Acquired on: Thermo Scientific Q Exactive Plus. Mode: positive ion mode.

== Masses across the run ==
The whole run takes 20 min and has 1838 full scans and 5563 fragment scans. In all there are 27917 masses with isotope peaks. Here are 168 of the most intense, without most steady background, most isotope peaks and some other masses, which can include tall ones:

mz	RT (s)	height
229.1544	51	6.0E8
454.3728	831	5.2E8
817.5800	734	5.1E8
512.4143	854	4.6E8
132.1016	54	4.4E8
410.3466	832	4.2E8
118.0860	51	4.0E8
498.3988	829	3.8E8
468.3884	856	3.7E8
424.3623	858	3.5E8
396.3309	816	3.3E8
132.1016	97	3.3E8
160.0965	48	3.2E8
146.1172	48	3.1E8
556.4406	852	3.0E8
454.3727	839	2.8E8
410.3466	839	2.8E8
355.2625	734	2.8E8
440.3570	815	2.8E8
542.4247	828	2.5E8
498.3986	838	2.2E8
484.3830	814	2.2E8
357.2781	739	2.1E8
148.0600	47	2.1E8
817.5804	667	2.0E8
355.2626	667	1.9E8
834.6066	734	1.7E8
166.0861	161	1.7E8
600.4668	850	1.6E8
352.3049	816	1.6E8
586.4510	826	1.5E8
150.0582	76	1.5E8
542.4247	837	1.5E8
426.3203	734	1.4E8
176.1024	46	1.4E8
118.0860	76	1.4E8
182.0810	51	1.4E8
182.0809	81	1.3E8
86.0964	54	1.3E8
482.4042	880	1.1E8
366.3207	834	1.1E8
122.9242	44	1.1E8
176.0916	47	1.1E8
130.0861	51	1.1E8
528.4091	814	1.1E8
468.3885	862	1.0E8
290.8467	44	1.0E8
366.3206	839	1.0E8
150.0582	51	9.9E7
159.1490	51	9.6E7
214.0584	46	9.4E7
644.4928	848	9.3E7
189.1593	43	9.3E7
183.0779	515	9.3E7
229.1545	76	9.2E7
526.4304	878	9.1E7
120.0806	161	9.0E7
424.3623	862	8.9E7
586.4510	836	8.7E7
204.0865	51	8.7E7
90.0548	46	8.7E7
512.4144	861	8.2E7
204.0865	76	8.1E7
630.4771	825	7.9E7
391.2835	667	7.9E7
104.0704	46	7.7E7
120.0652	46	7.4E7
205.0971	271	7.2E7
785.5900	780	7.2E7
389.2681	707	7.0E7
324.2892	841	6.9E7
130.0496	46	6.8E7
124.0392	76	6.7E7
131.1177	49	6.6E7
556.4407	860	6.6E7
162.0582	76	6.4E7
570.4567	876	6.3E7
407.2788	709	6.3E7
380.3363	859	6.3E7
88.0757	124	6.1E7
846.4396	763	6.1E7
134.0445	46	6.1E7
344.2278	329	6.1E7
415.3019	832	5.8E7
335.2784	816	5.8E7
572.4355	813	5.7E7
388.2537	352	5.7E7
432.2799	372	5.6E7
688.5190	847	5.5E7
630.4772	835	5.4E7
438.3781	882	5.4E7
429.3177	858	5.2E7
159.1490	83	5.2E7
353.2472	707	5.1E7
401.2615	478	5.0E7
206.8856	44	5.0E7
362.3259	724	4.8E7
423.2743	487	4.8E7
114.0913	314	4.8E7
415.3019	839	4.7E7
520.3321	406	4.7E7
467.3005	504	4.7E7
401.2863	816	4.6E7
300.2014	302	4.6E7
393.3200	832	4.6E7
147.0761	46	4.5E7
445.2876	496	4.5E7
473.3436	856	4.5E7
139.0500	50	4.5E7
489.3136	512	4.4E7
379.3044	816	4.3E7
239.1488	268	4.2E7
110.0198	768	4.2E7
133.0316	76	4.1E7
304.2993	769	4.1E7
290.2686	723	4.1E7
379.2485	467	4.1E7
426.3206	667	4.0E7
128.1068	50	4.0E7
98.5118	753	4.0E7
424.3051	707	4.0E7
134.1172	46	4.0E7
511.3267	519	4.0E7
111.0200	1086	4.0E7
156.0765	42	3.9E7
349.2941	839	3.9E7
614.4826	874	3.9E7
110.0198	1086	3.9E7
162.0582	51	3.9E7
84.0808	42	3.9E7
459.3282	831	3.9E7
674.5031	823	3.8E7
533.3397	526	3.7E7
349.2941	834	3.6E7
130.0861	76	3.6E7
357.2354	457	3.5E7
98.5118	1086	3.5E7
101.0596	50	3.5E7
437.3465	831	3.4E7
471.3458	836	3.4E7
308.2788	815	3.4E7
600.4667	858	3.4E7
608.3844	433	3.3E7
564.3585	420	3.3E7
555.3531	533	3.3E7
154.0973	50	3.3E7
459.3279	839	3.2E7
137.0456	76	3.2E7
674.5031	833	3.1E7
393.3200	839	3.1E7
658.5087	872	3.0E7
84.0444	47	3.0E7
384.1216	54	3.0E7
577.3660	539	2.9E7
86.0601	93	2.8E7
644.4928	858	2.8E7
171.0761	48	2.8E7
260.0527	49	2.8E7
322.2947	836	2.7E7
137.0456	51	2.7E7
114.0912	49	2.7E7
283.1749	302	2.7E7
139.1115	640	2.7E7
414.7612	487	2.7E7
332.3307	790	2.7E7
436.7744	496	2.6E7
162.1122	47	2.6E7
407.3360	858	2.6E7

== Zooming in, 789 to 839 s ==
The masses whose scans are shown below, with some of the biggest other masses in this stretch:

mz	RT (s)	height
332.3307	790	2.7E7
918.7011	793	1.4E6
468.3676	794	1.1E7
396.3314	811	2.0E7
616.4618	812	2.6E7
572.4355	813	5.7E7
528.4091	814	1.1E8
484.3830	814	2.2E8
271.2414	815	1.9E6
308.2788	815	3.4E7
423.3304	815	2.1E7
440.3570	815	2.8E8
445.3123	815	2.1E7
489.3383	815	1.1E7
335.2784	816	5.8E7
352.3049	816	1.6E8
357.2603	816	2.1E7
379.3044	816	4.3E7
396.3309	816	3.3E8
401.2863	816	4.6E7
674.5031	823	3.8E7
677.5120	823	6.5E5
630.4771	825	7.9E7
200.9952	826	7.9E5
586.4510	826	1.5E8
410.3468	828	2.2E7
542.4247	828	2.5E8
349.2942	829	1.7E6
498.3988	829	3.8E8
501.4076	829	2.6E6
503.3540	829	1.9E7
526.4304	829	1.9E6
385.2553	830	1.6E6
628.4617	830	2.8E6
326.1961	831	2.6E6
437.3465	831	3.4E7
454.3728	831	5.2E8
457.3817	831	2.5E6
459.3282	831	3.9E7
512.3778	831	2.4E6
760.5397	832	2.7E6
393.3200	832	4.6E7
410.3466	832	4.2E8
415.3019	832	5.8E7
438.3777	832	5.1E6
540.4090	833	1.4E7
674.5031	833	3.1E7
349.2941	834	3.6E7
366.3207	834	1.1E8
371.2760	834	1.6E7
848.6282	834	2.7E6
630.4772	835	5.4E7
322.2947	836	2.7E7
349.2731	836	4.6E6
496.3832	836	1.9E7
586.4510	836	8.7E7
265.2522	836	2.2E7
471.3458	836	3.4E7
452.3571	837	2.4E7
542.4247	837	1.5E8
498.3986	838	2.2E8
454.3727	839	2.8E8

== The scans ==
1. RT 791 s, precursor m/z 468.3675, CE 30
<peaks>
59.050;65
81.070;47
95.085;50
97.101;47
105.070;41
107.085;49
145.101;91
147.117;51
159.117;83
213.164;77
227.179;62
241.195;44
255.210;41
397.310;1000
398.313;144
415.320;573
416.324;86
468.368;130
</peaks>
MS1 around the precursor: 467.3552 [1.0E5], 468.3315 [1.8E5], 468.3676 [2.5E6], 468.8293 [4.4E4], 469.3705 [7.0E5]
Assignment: C27H46O5, seen as [M+NH4]+. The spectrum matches trihydroxycholestanoic acid, CC(CCCC(C)C1CCC2C3C(O)CC4CC(O)CCC4(C)C3CC(O)C12C)C(=O)O (MSI level 2). No standard was run, so an isomer is possible.
Peaks:
  81.070 = C6H9+
  95.085 = C7H11+
  97.101 = C7H13+
  105.070 = C8H9+
  107.085 = C8H11+
  145.101 = C11H13+
  147.117 = C11H15+
  159.117 = C12H15+
  213.164 = C16H21+
  227.179 = C17H23+
  241.195 = C18H25+
  255.210 = C19H27+
  397.310 = C27H41O2+
  415.320 = C27H43O3+ loss of 2 H2O + NH3
  468.368 = C27H50NO5+ precursor

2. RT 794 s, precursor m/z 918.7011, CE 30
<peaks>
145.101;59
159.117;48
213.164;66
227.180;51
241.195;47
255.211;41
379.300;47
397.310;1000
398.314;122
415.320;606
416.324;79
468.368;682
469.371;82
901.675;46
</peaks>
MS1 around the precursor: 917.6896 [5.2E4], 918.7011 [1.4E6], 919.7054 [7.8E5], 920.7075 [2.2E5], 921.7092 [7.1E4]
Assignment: Comes out with scan 1, and together they fit one molecule, C27H46O5, as [M+NH4]+ there and [2M+NH4]+ here. Tentatively trihydroxycholestanoic acid, CC(CCCC(C)C1CCC2C3C(O)CC4CC(O)CCC4(C)C3CC(O)C12C)C(=O)O (C27H46O5, [2M+NH4]+). This ion alone may not settle the call. (p = 0.62).
Peaks:
  145.101 = C11H13+
  159.117 = C12H15+
  213.164 = C16H21+
  227.180 = C17H23+
  241.195 = C18H25+
  255.211 = C19H27+
  379.300 = C27H39O+
  397.310 = C27H41O2+
  415.320 = C27H43O3+
  468.368 = C27H50NO5+
  901.675 = C54H93O10+ loss of NH3

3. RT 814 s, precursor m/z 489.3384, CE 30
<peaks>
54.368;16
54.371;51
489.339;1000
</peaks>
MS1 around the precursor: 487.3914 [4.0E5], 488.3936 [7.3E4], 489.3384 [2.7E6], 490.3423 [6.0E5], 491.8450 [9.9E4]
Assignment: Ion formula C24H50NaO8+; adduct and structure open. This ion alone may not settle the call.

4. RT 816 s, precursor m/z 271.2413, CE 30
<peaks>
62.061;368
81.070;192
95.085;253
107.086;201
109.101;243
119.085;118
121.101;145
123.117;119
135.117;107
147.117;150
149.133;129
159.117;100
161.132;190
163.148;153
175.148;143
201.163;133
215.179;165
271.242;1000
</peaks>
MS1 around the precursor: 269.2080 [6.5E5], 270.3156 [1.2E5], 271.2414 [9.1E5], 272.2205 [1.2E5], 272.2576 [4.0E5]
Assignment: Ion formula C20H31+; adduct and structure open. (p = 1.00).
Peaks:
  81.070 = C6H9+
  95.085 = C7H11+
  107.086 = C8H11+
  109.101 = C8H13+
  119.085 = C9H11+
  121.101 = C9H13+
  123.117 = C9H15+
  135.117 = C10H15+
  147.117 = C11H15+
  149.133 = C11H17+
  159.117 = C12H15+
  161.132 = C12H17+
  163.148 = C12H19+
  175.148 = C13H19+ loss of C7H12
  201.163 = C15H21+ loss of C5H10
  215.179 = C16H23+ loss of C4H8
  271.242 = C20H31+ precursor

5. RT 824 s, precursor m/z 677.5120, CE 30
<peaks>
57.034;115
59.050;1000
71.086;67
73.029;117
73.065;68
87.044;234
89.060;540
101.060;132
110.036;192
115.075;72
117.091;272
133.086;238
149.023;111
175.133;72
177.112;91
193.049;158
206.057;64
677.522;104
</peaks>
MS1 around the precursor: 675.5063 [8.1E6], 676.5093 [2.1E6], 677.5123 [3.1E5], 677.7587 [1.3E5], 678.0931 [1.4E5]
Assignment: Small ions: 133.086 C6H13O3+, 117.091 C6H13O2+, 115.075 C6H11O2+, 101.060 C5H9O2+, 89.060 C4H9O2+, 87.044 C4H7O2+, 73.065 C4H9O+, 73.029 C3H5O2+, 71.086 C5H11+, 59.050 C3H7O+, 57.034 C3H5O+. Often a marker: 133.086 (polyethylene glycol unit), 89.060 (polyethylene glycol unit); isomers are possible. Formula candidates: C37H74O8P+, score 0.47. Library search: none. The spectrum may be mixed.

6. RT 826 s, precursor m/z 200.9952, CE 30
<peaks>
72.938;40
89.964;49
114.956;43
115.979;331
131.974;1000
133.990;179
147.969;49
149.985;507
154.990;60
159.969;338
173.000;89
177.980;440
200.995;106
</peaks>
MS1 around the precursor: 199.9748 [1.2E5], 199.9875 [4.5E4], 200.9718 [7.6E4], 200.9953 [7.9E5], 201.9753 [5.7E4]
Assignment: Likely inorganic or metal-containing ion. (p = 0.80)

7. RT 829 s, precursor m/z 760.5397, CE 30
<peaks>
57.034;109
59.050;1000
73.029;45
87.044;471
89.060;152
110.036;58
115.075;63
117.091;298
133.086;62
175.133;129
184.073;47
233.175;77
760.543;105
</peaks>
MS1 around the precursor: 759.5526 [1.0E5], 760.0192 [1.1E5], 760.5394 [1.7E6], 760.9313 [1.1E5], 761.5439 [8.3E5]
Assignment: Small ions: 133.086 C6H13O3+, 117.091 C6H13O2+, 115.075 C6H11O2+, 89.060 C4H9O2+, 87.044 C4H7O2+, 59.050 C3H7O+, 57.034 C3H5O+. Often a marker: 89.060 (polyethylene glycol unit); isomers are possible. Formula: undetermined. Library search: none.

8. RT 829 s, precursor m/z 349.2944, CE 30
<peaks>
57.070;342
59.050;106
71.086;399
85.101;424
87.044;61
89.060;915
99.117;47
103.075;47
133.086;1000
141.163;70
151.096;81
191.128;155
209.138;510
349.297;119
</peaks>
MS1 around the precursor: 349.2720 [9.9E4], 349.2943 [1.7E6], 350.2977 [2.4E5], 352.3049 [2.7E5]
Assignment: Likely formula C19H40O5 ([M+H]+, ion C19H41O5+). (p = 0.96).
Peaks:
  57.070 = C4H9+
  59.050 = C3H7O+
  71.086 = C5H11+
  85.101 = C6H13+
  87.044 = C4H7O2+
  99.117 = C7H15+
  103.075 = C5H11O2+
  141.163 = C10H21+
  151.096 = C6H15O4+
  191.128 = C9H19O4+
  209.138 = C9H21O5+
  349.297 = C19H41O5+ precursor
Chance of each structure for C19H40O5 [M+H]+:
  CCCCCCCCCCOCC(C)OCCOCCOCCO (in silico), p=0.07
  CCCCCCCCCCOCCCOCCOCCOCCO (in silico), p=0.05
  not listed, p=0.88

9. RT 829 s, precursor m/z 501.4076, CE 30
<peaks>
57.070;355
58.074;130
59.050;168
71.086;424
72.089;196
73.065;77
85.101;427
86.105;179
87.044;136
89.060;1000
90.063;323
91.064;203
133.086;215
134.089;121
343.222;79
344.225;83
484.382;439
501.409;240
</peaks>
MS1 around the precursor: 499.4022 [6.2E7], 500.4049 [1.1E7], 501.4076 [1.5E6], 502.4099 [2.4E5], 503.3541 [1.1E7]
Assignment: Losses from the precursor: NH3 to 484.382. Small ions: 133.086 C6H13O3+, 89.060 C4H9O2+, 87.044 C4H7O2+, 85.101 C6H13+, 73.065 C4H9O+, 71.086 C5H11+, 59.050 C3H7O+, 57.070 C4H9+. Often a marker: 133.086 (polyethylene glycol unit), 89.060 (polyethylene glycol unit); isomers are possible. Formula: undetermined. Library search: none.

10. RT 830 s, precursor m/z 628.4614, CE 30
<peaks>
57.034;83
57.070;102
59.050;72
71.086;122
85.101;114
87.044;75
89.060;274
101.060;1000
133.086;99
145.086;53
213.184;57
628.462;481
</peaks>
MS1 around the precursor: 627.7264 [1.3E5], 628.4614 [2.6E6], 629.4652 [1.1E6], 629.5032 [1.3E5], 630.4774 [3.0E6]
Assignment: Likely formula C31H62O11 ([M+NH4]+, ion C31H66NO11+). (p = 0.82).
Peaks:
  57.034 = C3H5O+
  57.070 = C4H9+
  59.050 = C3H7O+
  71.086 = C5H11+
  85.101 = C6H13+
  87.044 = C4H7O2+
  89.060 = C4H9O2+
  101.060 = C5H9O2+
  133.086 = C6H13O3+
  145.086 = C7H13O3+
  213.184 = C13H25O2+
  628.462 = C31H66NO11+ precursor
Chance of each structure for C31H62O11 [M+NH4]+:
  CCCCCCCCCCOCCOCCOCCOCCOCCOCCOCCOCCOCCOCC(C)=O (in silico), p=0.07
  CCCCCCCCCCOCCOCCOCCOCCOCCOCCOCCOCCOCCC(=O)OCC, p=0.05
  not listed, p=0.88

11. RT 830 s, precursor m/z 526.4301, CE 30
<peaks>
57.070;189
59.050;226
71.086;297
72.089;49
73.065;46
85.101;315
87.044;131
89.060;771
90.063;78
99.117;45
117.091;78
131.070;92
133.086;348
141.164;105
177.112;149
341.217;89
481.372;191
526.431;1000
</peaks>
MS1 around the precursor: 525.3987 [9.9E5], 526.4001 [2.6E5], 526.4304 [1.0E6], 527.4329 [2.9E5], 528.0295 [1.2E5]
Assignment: Likely formula C27H56O8 ([M+NH4]+, ion C27H60NO8+). (p = 0.74). Likely class: Organooxygen compounds.
Peaks:
  57.070 = C4H9+
  59.050 = C3H7O+
  71.086 = C5H11+
  73.065 = C4H9O+
  85.101 = C6H13+
  87.044 = C4H7O2+
  99.117 = C7H15+
  117.091 = C6H13O2+
  131.070 = C6H11O3+
  141.164 = C10H21+
  341.217 = C15H33O8+
  481.372 = C25H53O8+ loss of C2H7N
  526.431 = C27H60NO8+ precursor
Chance of each structure for C27H56O8 [M+NH4]+:
  CCCCCCCCCCCCCOCCOCCOCCOCCOCCOCCOCCO, p=0.25
  CC(C)CCCCCCCCCCOCCOCCOCCOCCOCCOCCOCCO, p=0.10
  not listed, p=0.65

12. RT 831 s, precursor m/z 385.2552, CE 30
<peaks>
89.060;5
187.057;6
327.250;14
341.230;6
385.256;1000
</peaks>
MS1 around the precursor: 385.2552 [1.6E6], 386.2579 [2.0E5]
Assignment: Best ion formula, uncertain: C19H38NaO6+. (p = 0.77).
Peaks:
  89.060 = C4H9O2+
  187.057 = C6H12NaO5+
  327.250 = C17H36NaO4+ loss of C2H2O2
  341.230 = C17H34NaO5+ loss of C2H4O
  385.256 = C19H38NaO6+ precursor
Chance of each structure for C19H38O6 [M+Na]+:
  2-(hydroxymethyl)-6-tridecoxyoxane-3,4,5-triol, CCCCCCCCCCCCCOC1OC(CO)C(O)C(O)C1O, p=0.13
  2-[2-[2-(2-undecoxyethoxy)ethoxy]ethoxy]acetic acid, CCCCCCCCCCCOCCOCCOCCOCC(=O)O, p=0.11
  not listed, p=0.76

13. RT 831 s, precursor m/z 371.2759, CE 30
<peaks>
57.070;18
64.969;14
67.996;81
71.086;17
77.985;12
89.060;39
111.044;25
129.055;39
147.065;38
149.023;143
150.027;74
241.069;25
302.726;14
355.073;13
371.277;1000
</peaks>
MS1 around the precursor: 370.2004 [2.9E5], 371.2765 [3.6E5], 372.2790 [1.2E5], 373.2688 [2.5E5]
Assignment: Ion formula C19H40NaO5+; adduct and structure open. This ion alone may not settle the call.

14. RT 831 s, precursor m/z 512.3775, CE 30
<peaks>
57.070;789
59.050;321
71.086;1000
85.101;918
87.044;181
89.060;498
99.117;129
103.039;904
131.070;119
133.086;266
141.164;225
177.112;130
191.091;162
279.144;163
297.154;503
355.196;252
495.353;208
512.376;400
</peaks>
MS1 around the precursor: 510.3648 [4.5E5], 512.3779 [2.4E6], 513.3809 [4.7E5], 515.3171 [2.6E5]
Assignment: Best ion formula, uncertain: C25H54NO9+. (p = 0.62).
Peaks:
  57.070 = C4H9+
  59.050 = C3H7O+
  71.086 = C5H11+
  85.101 = C6H13+
  87.044 = C4H7O2+
  89.060 = C4H9O2+
  99.117 = C7H15+
  103.039 = C4H7O3+
  131.070 = C6H11O3+
  133.086 = C6H13O3+
  141.164 = C10H21+
  177.112 = C8H17O4+
  191.091 = C8H15O5+
  279.144 = C12H23O7+
  297.154 = C12H25O8+
  355.196 = C15H31O9+
  495.353 = C25H51O9+ loss of NH3
  512.376 = C25H54NO9+ precursor

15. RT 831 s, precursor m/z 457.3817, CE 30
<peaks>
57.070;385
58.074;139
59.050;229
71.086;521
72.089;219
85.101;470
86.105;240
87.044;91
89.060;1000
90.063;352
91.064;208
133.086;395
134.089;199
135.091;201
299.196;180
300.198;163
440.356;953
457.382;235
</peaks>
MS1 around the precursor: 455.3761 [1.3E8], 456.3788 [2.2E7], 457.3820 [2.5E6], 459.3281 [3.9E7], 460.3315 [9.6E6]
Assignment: Losses from the precursor: NH3 to 440.356. Small ions: 133.086 C6H13O3+, 89.060 C4H9O2+, 87.044 C4H7O2+, 85.101 C6H13+, 71.086 C5H11+, 59.050 C3H7O+, 57.070 C4H9+. Often a marker: 133.086 (polyethylene glycol unit), 89.060 (polyethylene glycol unit); isomers are possible. Formula: undetermined. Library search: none.

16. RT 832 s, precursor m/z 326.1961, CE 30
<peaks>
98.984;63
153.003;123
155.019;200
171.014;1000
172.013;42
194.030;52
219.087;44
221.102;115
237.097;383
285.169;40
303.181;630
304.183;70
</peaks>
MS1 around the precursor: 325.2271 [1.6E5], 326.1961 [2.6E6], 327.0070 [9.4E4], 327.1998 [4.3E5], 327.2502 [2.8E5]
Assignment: Best ion formula, uncertain: C17H28NO5+. The call may need more than this one scan. Much of the strong signal is not assigned to this ion.

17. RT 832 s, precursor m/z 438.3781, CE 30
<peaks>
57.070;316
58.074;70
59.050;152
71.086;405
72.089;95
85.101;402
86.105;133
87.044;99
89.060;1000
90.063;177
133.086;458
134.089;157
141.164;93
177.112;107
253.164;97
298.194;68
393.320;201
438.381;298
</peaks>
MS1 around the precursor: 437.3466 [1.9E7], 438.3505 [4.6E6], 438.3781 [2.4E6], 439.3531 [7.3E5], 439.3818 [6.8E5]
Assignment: Likely formula C23H48O6 ([M+NH4]+, ion C23H52NO6+). (p = 0.74) The spectrum may be mixed.
Peaks:
  57.070 = C4H9+
  59.050 = C3H7O+
  71.086 = C5H11+
  85.101 = C6H13+
  87.044 = C4H7O2+
  141.164 = C10H21+
  253.164 = C11H25O6+
  393.320 = C21H45O6+ loss of C2H7N
  438.381 = C23H52NO6+ precursor
Chance of each structure for C23H48O6 [M+NH4]+:
  2-[2-[2-[2-(2-tridecoxyethoxy)ethoxy]ethoxy]ethoxy]ethanol, CCCCCCCCCCCCCOCCOCCOCCOCCOCCO, p=0.39
  CCCCCCCCC(CCCC)OCCOCCOCCOCCOCCO, p=0.04
  not listed, p=0.57

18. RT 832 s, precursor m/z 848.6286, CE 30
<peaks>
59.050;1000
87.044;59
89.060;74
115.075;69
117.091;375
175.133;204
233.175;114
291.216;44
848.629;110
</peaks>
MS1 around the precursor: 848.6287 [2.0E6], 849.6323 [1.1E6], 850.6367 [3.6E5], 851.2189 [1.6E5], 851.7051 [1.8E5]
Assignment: [M+NH4]+ of C42H86O15, probably CC(O)COC(C)COC(C)COC(C)COC(C)COC(C)COC(C)COC(C)COC(C)COC(C)COC(C)COC(C)COC(C)COC(C)CO. (p = 0.77). Likely class: Organooxygen compounds.
Peaks:
  59.050 = C3H7O+
  87.044 = C4H7O2+
  89.060 = C4H9O2+ (piece *COC(C)CO)
  115.075 = C6H11O2+
  117.091 = C6H13O2+
  175.133 = C9H19O3+
  233.175 = C12H25O4+
  291.216 = C15H31O5+
  848.629 = C42H90NO15+ precursor
Chance of each structure for C42H86O15 [M+NH4]+:
  CC(O)COC(C)COC(C)COC(C)COC(C)COC(C)COC(C)COC(C)COC(C)COC(C)COC(C)COC(C)COC(C)COC(C)CO, p=0.77
  not listed, p=0.23

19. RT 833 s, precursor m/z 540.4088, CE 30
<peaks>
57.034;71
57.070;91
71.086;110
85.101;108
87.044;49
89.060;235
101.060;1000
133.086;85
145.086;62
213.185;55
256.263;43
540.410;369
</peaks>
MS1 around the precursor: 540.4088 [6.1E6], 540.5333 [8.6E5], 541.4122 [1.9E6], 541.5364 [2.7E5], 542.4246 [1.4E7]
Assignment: Best ion formula, uncertain: C27H58NO9+. (p = 0.59).
Peaks:
  57.034 = C3H5O+
  57.070 = C4H9+
  71.086 = C5H11+
  85.101 = C6H13+
  87.044 = C4H7O2+
  89.060 = C4H9O2+
  101.060 = C5H9O2+
  133.086 = C6H13O3+
  145.086 = C7H13O3+
  213.185 = C13H25O2+
  256.263 = C16H34NO+
  540.410 = C27H58NO9+ precursor
Chance of each structure for C27H54O9 [M+NH4]+:
  CCCCCCCCCCOCCOCCOCCOCCOCCOCCOCCOCC(C)=O, p=0.39
  not listed, p=0.61

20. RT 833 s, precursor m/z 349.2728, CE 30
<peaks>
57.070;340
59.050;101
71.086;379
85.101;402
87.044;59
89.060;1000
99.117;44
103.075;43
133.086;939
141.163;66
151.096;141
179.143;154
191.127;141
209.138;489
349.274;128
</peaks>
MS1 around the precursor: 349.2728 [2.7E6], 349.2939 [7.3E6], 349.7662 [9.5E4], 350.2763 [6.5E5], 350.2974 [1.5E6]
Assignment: Best ion formula, uncertain: C22H37O3+. The call may need more than this one scan. (p = 0.65) The spectrum may be mixed.
Peaks:
  57.070 = C4H9+
  59.050 = C3H7O+
  71.086 = C5H11+
  85.101 = C6H13+
  87.044 = C4H7O2+
  99.117 = C7H15+
  103.075 = C5H11O2+
  141.163 = C10H21+
  179.143 = C12H19O+
  349.274 = C22H37O3+ precursor
Chance of each structure for C22H36O3 [M+H]+:
  12,15-Epoxy-13,14-dimethyleicosa-10,12,14-trienoic acid, CCCCCc1oc(C=CCCCCCCCCC(=O)O)c(C)c1C, p=0.13
  not listed, p=0.87

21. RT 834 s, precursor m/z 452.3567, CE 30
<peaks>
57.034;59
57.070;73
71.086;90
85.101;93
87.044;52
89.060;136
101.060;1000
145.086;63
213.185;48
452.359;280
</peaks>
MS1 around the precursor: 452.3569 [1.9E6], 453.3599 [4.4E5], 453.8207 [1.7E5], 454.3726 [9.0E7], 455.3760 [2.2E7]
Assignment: Small ions: 145.086 C7H13O3+, 101.060 C5H9O2+, 89.060 C4H9O2+, 87.044 C4H7O2+, 85.101 C6H13+, 71.086 C5H11+, 57.070 C4H9+, 57.034 C3H5O+. Formula candidates: C23H50NO7+, score 0.47. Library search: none.

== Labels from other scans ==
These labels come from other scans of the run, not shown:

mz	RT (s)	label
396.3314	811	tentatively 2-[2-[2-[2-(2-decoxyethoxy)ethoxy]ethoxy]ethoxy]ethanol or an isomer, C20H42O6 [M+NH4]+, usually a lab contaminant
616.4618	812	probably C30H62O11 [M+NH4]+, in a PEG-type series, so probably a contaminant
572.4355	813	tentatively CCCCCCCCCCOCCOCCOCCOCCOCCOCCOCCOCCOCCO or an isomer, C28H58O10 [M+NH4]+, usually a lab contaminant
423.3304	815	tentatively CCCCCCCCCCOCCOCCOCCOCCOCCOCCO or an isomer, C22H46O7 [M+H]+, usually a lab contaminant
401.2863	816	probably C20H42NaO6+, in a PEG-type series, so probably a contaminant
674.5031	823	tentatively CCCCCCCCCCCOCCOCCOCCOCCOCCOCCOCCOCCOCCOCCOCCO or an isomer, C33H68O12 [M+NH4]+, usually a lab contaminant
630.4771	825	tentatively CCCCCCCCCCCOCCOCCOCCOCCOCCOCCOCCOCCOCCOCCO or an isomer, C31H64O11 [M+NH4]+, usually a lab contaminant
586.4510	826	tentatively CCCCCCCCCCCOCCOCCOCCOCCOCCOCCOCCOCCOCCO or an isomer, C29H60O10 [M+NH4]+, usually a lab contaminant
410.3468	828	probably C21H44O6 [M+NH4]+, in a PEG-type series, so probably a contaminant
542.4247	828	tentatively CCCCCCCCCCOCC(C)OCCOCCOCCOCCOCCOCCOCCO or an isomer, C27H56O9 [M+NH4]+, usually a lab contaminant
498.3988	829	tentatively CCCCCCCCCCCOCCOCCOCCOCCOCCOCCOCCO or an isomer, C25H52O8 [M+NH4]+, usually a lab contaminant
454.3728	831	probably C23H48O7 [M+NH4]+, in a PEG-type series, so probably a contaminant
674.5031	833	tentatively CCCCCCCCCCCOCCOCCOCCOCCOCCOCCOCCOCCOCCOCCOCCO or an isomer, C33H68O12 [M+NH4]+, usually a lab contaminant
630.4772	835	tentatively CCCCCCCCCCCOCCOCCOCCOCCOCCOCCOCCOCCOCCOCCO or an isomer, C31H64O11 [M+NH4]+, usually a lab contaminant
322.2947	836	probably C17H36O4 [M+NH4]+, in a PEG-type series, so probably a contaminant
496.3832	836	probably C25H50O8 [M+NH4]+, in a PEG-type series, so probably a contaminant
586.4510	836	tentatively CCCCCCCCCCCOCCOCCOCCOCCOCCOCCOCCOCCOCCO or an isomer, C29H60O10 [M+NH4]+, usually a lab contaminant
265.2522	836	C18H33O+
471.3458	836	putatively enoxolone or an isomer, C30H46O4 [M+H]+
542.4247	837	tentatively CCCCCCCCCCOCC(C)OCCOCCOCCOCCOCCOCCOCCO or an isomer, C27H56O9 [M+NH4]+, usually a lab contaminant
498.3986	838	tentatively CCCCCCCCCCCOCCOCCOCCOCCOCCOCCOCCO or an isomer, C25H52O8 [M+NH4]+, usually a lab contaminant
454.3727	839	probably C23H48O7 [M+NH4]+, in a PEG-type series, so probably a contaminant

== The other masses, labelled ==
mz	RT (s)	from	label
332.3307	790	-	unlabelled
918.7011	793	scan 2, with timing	probably [2M+NH4]+ of the molecule that gives 468.3676 (putatively trihydroxycholestanoic acid)
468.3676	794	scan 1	putatively trihydroxycholestanoic acid, C27H46O5 [M+NH4]+
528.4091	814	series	probably a PEG-type polymer or detergent, in a series with steps of C2H4O
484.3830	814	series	probably a PEG-type polymer or detergent, in a series with steps of C2H4O
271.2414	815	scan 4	C20H31+
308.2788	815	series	probably a PEG-type polymer or detergent, in a series with steps of C2H4O
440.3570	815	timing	probably [M+NH4]+ of the molecule that gives 423.3304 (tentatively CCCCCCCCCCOCCOCCOCCOCCOCCOCCO or an isomer), usually a lab contaminant
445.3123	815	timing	probably [M+Na]+ of the molecule that gives 423.3304 (tentatively CCCCCCCCCCOCCOCCOCCOCCOCCOCCO or an isomer), usually a lab contaminant
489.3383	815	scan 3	probably C24H50NaO8+, in a PEG-type series, so probably a contaminant
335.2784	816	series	probably a PEG-type polymer or detergent, in a series with steps of C2H4O
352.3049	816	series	probably a PEG-type polymer or detergent, in a series with steps of C2H4O
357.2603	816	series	probably a PEG-type polymer or detergent, in a series with steps of C2H4O
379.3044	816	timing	probably [M+H]+ of the molecule that gives 401.2863 (C20H42O6), in a PEG-type series, so probably a contaminant
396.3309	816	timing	probably [M+NH4]+ of the molecule that gives 401.2863 (C20H42O6), in a PEG-type series, so probably a contaminant
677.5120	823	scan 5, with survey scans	probably an isotope peak of 674.5031
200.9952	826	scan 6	probably an inorganic or metal-containing ion
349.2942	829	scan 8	probably C19H40O5 [M+H]+
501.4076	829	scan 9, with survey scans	probably an isotope peak of 498.3988
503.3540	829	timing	probably [M+Na]+ of the molecule that gives 498.3988 (tentatively CCCCCCCCCCCOCCOCCOCCOCCOCCOCCOCCO or an isomer), usually a lab contaminant
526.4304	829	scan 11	probably C27H56O8 [M+NH4]+
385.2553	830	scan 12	tentatively C19H38NaO6+
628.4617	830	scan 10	probably C31H62O11 [M+NH4]+, in a PEG-type series, so probably a contaminant
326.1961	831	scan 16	tentatively C17H28NO5+ (the spectrum may be mixed)
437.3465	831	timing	probably [M+H]+ of the molecule that gives 454.3728 (C23H48O7), in a PEG-type series, so probably a contaminant
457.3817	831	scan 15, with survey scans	probably an isotope peak of 454.3728
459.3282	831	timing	probably [M+Na]+ of the molecule that gives 454.3728 (C23H48O7), in a PEG-type series, so probably a contaminant
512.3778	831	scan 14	tentatively C25H54NO9+
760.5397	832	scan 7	unlabelled
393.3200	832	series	probably a PEG-type polymer or detergent, in a series with steps of C2H4O
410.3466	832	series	probably a PEG-type polymer or detergent, in a series with steps of C2H4O
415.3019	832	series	probably a PEG-type polymer or detergent, in a series with steps of C2H4O
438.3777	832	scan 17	probably C23H48O6 [M+NH4]+ (the spectrum may be mixed), in a PEG-type series, so probably a contaminant
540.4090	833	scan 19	tentatively C27H58NO9+, in a PEG-type series, so probably a contaminant
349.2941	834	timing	probably [M+H]+ of the molecule that gives 371.2760 (C19H40O5), in a PEG-type series, so probably a contaminant
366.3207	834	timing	probably [M+NH4]+ of the molecule that gives 371.2760 (C19H40O5), in a PEG-type series, so probably a contaminant
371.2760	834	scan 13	probably C19H40NaO5+, which with 349.2941 and 366.3207 fits [M+Na]+ of C19H40O5, in a PEG-type series, so probably a contaminant
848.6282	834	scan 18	likely CC(O)COC(C)COC(C)COC(C)COC(C)COC(C)COC(C)COC(C)COC(C)COC(C)COC(C)COC(C)COC(C)COC(C)CO, C42H86O15 [M+NH4]+, usually a lab contaminant
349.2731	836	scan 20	tentatively C22H37O3+ (the spectrum may be mixed)
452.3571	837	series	probably a PEG-type polymer or detergent, in a series with steps of C2H4O

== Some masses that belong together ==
- At 794 s, 2 masses probably come from one molecule, putatively trihydroxycholestanoic acid (C27H46O5): 468.3676 [M+NH4]+ and 918.7011 [2M+NH4]+.
- At 815 s, 3 masses probably come from one molecule, tentatively CCCCCCCCCCOCCOCCOCCOCCOCCOCCO or an isomer (C22H46O7), usually a lab contaminant: 423.3304 [M+H]+, 445.3123 [M+Na]+ and 440.3570 [M+NH4]+.
- At 816 s, 3 masses probably come from one molecule, C20H42O6, in a PEG-type series, so probably a contaminant: 401.2863 [M+Na]+, 379.3044 [M+H]+ and 396.3309 [M+NH4]+.
- At 829 s, 2 masses probably come from one molecule, tentatively CCCCCCCCCCCOCCOCCOCCOCCOCCOCCOCCO or an isomer (C25H52O8), usually a lab contaminant: 498.3988 [M+NH4]+ and 503.3540 [M+Na]+.
- At 831 s, 3 masses probably come from one molecule, C23H48O7, in a PEG-type series, so probably a contaminant: 454.3728 [M+NH4]+, 437.3465 [M+H]+ and 459.3282 [M+Na]+.
- At 834 s, 3 masses probably come from one molecule, C19H40O5, in a PEG-type series, so probably a contaminant: 371.2760 [M+Na]+, 349.2941 [M+H]+ and 366.3207 [M+NH4]+.